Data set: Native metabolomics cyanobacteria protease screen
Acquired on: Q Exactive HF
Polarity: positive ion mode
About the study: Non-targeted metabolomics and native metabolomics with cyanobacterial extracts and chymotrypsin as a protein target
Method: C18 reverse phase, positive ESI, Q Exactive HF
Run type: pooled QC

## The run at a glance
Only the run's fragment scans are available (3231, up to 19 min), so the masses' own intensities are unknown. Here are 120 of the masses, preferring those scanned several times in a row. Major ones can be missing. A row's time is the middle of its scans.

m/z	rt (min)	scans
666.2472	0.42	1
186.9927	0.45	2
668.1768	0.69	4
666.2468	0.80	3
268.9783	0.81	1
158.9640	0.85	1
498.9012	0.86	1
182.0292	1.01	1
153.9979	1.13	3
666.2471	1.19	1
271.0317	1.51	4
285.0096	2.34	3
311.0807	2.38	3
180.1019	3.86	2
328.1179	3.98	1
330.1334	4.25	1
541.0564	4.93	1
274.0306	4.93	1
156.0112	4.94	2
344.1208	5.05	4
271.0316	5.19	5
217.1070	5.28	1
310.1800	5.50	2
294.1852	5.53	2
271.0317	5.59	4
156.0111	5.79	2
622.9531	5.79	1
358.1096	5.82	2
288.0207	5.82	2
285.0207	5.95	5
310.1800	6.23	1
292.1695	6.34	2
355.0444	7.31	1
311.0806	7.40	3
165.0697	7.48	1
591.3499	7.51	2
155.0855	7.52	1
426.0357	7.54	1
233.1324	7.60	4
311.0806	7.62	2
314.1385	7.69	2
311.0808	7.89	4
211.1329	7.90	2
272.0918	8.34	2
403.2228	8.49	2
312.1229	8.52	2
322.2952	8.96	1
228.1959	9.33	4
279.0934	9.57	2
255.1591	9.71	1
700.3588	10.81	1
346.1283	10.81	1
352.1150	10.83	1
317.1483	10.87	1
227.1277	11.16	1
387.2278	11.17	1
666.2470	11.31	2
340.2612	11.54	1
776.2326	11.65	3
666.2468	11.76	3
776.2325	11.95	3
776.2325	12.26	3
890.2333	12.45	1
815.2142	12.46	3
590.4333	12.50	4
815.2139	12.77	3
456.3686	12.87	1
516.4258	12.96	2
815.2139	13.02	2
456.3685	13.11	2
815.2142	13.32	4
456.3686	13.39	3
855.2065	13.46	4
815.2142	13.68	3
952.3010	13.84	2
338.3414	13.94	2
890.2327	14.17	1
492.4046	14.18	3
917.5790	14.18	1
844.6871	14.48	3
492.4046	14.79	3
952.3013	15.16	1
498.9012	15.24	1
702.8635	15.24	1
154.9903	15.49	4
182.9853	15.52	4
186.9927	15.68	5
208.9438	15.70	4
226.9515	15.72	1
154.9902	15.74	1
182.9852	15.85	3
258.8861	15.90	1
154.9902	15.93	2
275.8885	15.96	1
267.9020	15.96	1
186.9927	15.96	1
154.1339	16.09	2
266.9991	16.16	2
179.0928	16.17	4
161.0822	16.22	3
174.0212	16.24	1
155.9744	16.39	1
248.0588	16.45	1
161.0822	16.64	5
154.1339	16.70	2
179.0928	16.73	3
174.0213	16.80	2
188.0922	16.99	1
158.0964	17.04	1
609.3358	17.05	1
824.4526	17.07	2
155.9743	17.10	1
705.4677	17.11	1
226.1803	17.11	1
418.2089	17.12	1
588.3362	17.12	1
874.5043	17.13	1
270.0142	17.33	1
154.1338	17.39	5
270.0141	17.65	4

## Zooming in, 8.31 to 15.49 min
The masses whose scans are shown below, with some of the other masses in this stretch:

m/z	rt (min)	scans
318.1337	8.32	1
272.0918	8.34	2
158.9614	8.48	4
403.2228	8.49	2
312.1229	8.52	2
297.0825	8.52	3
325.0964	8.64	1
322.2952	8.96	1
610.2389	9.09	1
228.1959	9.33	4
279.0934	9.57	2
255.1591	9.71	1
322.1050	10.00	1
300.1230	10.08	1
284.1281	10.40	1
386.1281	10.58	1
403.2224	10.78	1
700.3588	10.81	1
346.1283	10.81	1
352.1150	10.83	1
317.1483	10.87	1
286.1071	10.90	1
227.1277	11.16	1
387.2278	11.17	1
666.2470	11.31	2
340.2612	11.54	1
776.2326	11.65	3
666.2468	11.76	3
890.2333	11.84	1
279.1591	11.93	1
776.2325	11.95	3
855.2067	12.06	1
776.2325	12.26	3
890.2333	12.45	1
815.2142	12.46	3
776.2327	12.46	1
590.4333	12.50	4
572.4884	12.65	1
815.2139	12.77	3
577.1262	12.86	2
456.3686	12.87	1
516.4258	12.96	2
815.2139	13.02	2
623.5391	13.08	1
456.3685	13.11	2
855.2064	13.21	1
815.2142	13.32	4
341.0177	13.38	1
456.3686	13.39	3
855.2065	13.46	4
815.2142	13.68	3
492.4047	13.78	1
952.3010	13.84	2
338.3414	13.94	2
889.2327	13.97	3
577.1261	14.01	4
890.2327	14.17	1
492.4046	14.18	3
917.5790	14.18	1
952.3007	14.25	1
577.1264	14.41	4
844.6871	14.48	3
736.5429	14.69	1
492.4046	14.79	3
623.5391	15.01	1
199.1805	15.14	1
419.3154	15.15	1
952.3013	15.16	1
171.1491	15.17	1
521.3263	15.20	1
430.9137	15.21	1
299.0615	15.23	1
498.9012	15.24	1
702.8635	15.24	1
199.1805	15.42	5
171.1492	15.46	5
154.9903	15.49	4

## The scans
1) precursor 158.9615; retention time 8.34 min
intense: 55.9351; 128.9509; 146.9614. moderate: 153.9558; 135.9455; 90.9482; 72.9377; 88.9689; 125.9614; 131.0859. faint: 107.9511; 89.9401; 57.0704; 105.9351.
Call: Reads as salt cluster ion.

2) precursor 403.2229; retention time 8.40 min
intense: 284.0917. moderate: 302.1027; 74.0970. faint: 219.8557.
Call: Best ion formula, uncertain: C22H31N2O5+. Some main peaks are unassigned, so the spectrum may be mixed.

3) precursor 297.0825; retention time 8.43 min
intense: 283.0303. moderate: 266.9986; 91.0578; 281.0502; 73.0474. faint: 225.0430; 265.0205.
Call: Likely iron adduct ion: FeC10H25O4S+.

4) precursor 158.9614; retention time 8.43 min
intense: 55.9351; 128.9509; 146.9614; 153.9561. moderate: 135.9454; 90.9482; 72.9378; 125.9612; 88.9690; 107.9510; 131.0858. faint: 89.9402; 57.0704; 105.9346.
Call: Reads as salt cluster ion.

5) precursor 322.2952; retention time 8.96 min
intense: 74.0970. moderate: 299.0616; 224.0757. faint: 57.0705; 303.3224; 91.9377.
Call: By mass alone: 74.0970 C4H12N+, 57.0705 C4H9+. No formula scored well. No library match.

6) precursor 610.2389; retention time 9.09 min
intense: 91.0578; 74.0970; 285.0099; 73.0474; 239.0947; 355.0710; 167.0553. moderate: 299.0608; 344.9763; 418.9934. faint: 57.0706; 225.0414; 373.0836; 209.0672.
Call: Reads as siloxane background ion.

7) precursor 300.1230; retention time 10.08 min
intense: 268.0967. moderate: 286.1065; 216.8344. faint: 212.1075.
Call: Losses from the precursor: CH4O to 268.0967. Candidate ion formulas, none certain: C17H18NO4+ 0.77. If right, neutral C17H17NO4, [M+H]+. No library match.

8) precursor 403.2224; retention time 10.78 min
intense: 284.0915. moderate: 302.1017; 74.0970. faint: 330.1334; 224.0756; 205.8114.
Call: Best ion formula, uncertain: C22H31N2O5+. Some main peaks are unassigned, so the spectrum may be mixed.

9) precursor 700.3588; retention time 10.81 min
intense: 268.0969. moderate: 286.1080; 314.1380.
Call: Best ion formula, uncertain: C33H56NaO14+. What was isolated is the M+1 isotope of that ion.

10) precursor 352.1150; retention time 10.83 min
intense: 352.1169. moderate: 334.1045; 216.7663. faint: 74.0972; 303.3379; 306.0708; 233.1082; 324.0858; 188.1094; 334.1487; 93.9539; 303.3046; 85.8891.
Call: Losses from the precursor: H2O to 334.1045. By mass alone: 74.0972 C4H12N+. No formula scored well. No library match.

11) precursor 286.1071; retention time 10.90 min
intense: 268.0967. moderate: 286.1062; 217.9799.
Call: Losses from the precursor: H2O to 268.0967. Likely Coumarin 343, O=C(O)c1cc2cc3c4c(c2oc1=O)CCCN4CCC3 (C16H15NO4, [M+H]+).
Chance of each structure for C16H15NO4 [M+H]+:
- Coumarin 343, O=C(O)c1cc2cc3c4c(c2oc1=O)CCCN4CCC3 77%
- not listed 23%

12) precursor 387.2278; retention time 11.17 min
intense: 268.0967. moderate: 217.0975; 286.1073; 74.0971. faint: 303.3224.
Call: By mass alone: 74.0971 C4H12N+. Candidate ion formulas, none certain: C22H31N2O4+ 0.15. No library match.

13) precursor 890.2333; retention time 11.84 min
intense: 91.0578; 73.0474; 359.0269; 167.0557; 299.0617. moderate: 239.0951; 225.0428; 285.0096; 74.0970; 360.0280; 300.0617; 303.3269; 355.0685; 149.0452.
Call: Reads as siloxane background ion.

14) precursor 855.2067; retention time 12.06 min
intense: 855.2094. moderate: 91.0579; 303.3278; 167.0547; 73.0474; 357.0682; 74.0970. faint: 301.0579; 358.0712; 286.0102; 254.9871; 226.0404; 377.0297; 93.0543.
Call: By mass alone: 93.0543 C3H9O3+, 74.0970 C4H12N+. No formula scored well. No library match.

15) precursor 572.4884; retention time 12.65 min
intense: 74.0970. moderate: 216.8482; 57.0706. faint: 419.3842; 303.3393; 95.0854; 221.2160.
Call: Best ion formula, uncertain: C33H66NO6+.

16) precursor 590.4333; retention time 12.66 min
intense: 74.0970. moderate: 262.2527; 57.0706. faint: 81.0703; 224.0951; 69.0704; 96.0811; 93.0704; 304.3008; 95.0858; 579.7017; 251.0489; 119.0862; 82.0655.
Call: By mass alone: 96.0811 C6H10N+, 81.0703 C6H9+, 74.0970 C4H12N+, 69.0704 C5H9+, 57.0706 C4H9+. Candidate ion formulas, none certain: C35H61NO4P+ 0.23. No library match.

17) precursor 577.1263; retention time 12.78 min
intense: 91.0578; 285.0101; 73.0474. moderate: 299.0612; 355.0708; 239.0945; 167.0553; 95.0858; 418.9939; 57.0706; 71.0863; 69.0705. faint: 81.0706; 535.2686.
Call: Reads as siloxane background ion.

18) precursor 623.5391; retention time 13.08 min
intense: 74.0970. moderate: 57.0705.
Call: By mass alone: 74.0970 C4H12N+, 57.0705 C4H9+. No formula scored well. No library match.

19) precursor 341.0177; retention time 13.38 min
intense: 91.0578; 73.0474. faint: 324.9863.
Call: Reads as metal adduct ion.

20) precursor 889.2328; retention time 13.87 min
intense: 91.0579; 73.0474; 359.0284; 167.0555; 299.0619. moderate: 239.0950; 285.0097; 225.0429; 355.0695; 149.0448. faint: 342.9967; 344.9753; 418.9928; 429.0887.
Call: Reads as siloxane background ion.

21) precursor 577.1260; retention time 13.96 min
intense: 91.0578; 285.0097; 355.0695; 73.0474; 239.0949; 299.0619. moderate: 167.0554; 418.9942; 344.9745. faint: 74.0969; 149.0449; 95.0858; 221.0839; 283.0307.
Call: Reads as siloxane background ion.

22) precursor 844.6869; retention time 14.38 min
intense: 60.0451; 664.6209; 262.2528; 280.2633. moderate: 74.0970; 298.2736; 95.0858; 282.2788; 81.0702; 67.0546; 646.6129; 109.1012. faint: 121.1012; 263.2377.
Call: Tentatively the lipid HexCer 42:1;O4 (C48H93NO10, [M+H]+).

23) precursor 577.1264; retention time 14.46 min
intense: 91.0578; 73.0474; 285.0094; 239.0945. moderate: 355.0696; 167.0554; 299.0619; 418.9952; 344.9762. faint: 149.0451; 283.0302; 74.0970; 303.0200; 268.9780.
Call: Reads as siloxane background ion.

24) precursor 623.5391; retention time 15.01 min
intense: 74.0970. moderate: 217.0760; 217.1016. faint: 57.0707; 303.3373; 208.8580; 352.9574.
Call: By mass alone: 74.0970 C4H12N+, 57.0707 C4H9+. No formula scored well. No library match.

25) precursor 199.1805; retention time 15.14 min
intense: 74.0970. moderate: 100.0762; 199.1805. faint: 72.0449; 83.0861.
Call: Ion C11H23N2O+, likely [M+H]+ of C11H22N2O; structure open. Class: Organic carbonic acids and derivatives.
Chance of each structure for C11H22N2O [M+H]+:
- 3-cyclohexyl-1,1-diethylurea, CCN(CC)C(=O)NC1CCCCC1 20%
- not listed 80%

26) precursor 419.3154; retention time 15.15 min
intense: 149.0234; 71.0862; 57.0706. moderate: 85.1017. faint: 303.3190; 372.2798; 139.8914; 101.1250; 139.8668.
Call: C26H43O4+ fits the precursor's mass; [M+H]+ of C26H42O4. Structure not assigned.

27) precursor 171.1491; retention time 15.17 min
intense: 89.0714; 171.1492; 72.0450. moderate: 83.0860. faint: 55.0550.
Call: Ion C9H19N2O+, likely [M+H]+ of C9H18N2O; structure open.
Chance of each structure for C9H18N2O [M+H]+:
- 3-Cyclohexyl-1,1-dimethylurea, CN(C)C(=O)NC1CCCCC1 28%
- not listed 72%

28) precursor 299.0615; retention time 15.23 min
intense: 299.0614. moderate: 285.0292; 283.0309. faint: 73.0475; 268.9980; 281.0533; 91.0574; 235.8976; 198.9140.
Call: Reads as metal adduct ion.

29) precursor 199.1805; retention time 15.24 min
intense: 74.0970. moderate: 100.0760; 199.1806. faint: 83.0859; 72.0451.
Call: Ion C11H23N2O+, likely [M+H]+ of C11H22N2O; structure open. Class: Organic carbonic acids and derivatives.
Chance of each structure for C11H22N2O [M+H]+:
- 3-cyclohexyl-1,1-diethylurea, CCN(CC)C(=O)NC1CCCCC1 20%
- not listed 80%

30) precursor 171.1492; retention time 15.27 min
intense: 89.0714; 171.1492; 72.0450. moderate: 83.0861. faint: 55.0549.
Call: Ion C9H19N2O+, likely [M+H]+ of C9H18N2O; structure open.
Chance of each structure for C9H18N2O [M+H]+:
- 3-Cyclohexyl-1,1-dimethylurea, CN(C)C(=O)NC1CCCCC1 28%
- not listed 72%

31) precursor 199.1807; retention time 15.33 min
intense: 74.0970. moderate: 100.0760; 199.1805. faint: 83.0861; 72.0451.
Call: Ion C11H23N2O+, likely [M+H]+ of C11H22N2O; structure open. Class: Organic carbonic acids and derivatives.
Chance of each structure for C11H22N2O [M+H]+:
- 3-cyclohexyl-1,1-diethylurea, CCN(CC)C(=O)NC1CCCCC1 20%
- not listed 80%

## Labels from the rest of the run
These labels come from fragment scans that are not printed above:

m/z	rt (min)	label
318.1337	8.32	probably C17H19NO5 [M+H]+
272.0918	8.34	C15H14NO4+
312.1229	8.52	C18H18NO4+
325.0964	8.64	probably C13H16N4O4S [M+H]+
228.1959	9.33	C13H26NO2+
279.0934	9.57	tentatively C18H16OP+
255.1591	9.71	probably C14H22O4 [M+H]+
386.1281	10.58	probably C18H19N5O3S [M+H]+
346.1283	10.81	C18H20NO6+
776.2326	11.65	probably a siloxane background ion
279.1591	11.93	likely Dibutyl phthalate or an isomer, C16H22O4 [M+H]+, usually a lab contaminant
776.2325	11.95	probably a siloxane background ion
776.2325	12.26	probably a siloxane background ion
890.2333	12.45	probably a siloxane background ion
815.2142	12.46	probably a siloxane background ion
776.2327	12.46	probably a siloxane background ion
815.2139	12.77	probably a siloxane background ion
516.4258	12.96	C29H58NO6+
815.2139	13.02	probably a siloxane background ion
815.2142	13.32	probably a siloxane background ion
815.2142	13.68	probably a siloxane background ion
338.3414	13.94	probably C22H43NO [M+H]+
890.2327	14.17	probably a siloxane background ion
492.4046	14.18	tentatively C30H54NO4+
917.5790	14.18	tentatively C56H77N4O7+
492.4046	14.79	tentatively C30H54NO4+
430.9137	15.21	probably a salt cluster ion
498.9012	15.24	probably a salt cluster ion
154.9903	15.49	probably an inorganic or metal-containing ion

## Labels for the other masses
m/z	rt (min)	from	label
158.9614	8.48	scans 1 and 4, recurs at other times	probably a salt cluster ion (perhaps background, or a peak's tail)
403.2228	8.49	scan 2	tentatively C22H31N2O5+ (the spectrum may be mixed)
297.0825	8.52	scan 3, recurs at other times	probably an iron adduct ion (perhaps background, or a peak's tail)
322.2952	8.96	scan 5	unlabelled
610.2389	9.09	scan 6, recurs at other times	probably a siloxane background ion (perhaps background, or a peak's tail)
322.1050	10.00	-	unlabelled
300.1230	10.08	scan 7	unlabelled
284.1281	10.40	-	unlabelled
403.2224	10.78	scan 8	tentatively C22H31N2O5+ (the spectrum may be mixed)
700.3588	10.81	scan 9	perhaps an isotope peak of C33H56NaO14+
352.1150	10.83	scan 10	unlabelled
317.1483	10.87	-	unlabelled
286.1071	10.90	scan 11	likely Coumarin 343, C16H15NO4 [M+H]+, usually a lab contaminant
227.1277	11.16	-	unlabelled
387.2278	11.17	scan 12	unlabelled
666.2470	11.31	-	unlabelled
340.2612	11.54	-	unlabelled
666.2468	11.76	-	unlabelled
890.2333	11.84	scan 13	probably a siloxane background ion
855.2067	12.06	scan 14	unlabelled
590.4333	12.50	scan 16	unlabelled
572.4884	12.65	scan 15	tentatively C33H66NO6+
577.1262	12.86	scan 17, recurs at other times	probably a siloxane background ion (perhaps background, or a peak's tail)
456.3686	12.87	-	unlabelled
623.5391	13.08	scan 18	unlabelled
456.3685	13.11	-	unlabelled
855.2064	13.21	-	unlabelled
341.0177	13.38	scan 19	probably a metal adduct ion
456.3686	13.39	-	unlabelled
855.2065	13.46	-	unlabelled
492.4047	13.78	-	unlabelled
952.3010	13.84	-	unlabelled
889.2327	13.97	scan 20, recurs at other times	probably a siloxane background ion (perhaps background, or a peak's tail)
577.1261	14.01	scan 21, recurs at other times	probably a siloxane background ion (perhaps background, or a peak's tail)
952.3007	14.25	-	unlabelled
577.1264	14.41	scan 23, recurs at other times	probably a siloxane background ion (perhaps background, or a peak's tail)
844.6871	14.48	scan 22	tentatively HexCer 42:1;O4, C48H93NO10 [M+H]+
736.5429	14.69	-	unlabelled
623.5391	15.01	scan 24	unlabelled
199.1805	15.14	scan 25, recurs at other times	probably C11H22N2O [M+H]+ (perhaps background, or a peak's tail)
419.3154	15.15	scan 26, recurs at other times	probably C26H42O4 [M+H]+ (perhaps background, or a peak's tail)
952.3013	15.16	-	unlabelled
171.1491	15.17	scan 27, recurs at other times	probably C9H18N2O [M+H]+ (perhaps background, or a peak's tail)
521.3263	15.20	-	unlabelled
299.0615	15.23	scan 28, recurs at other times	probably a metal adduct ion (perhaps background, or a peak's tail)
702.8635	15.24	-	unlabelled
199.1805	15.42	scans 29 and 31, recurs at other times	probably C11H22N2O [M+H]+ (perhaps background, or a peak's tail)
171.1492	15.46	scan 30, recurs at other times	probably C9H18N2O [M+H]+ (perhaps background, or a peak's tail)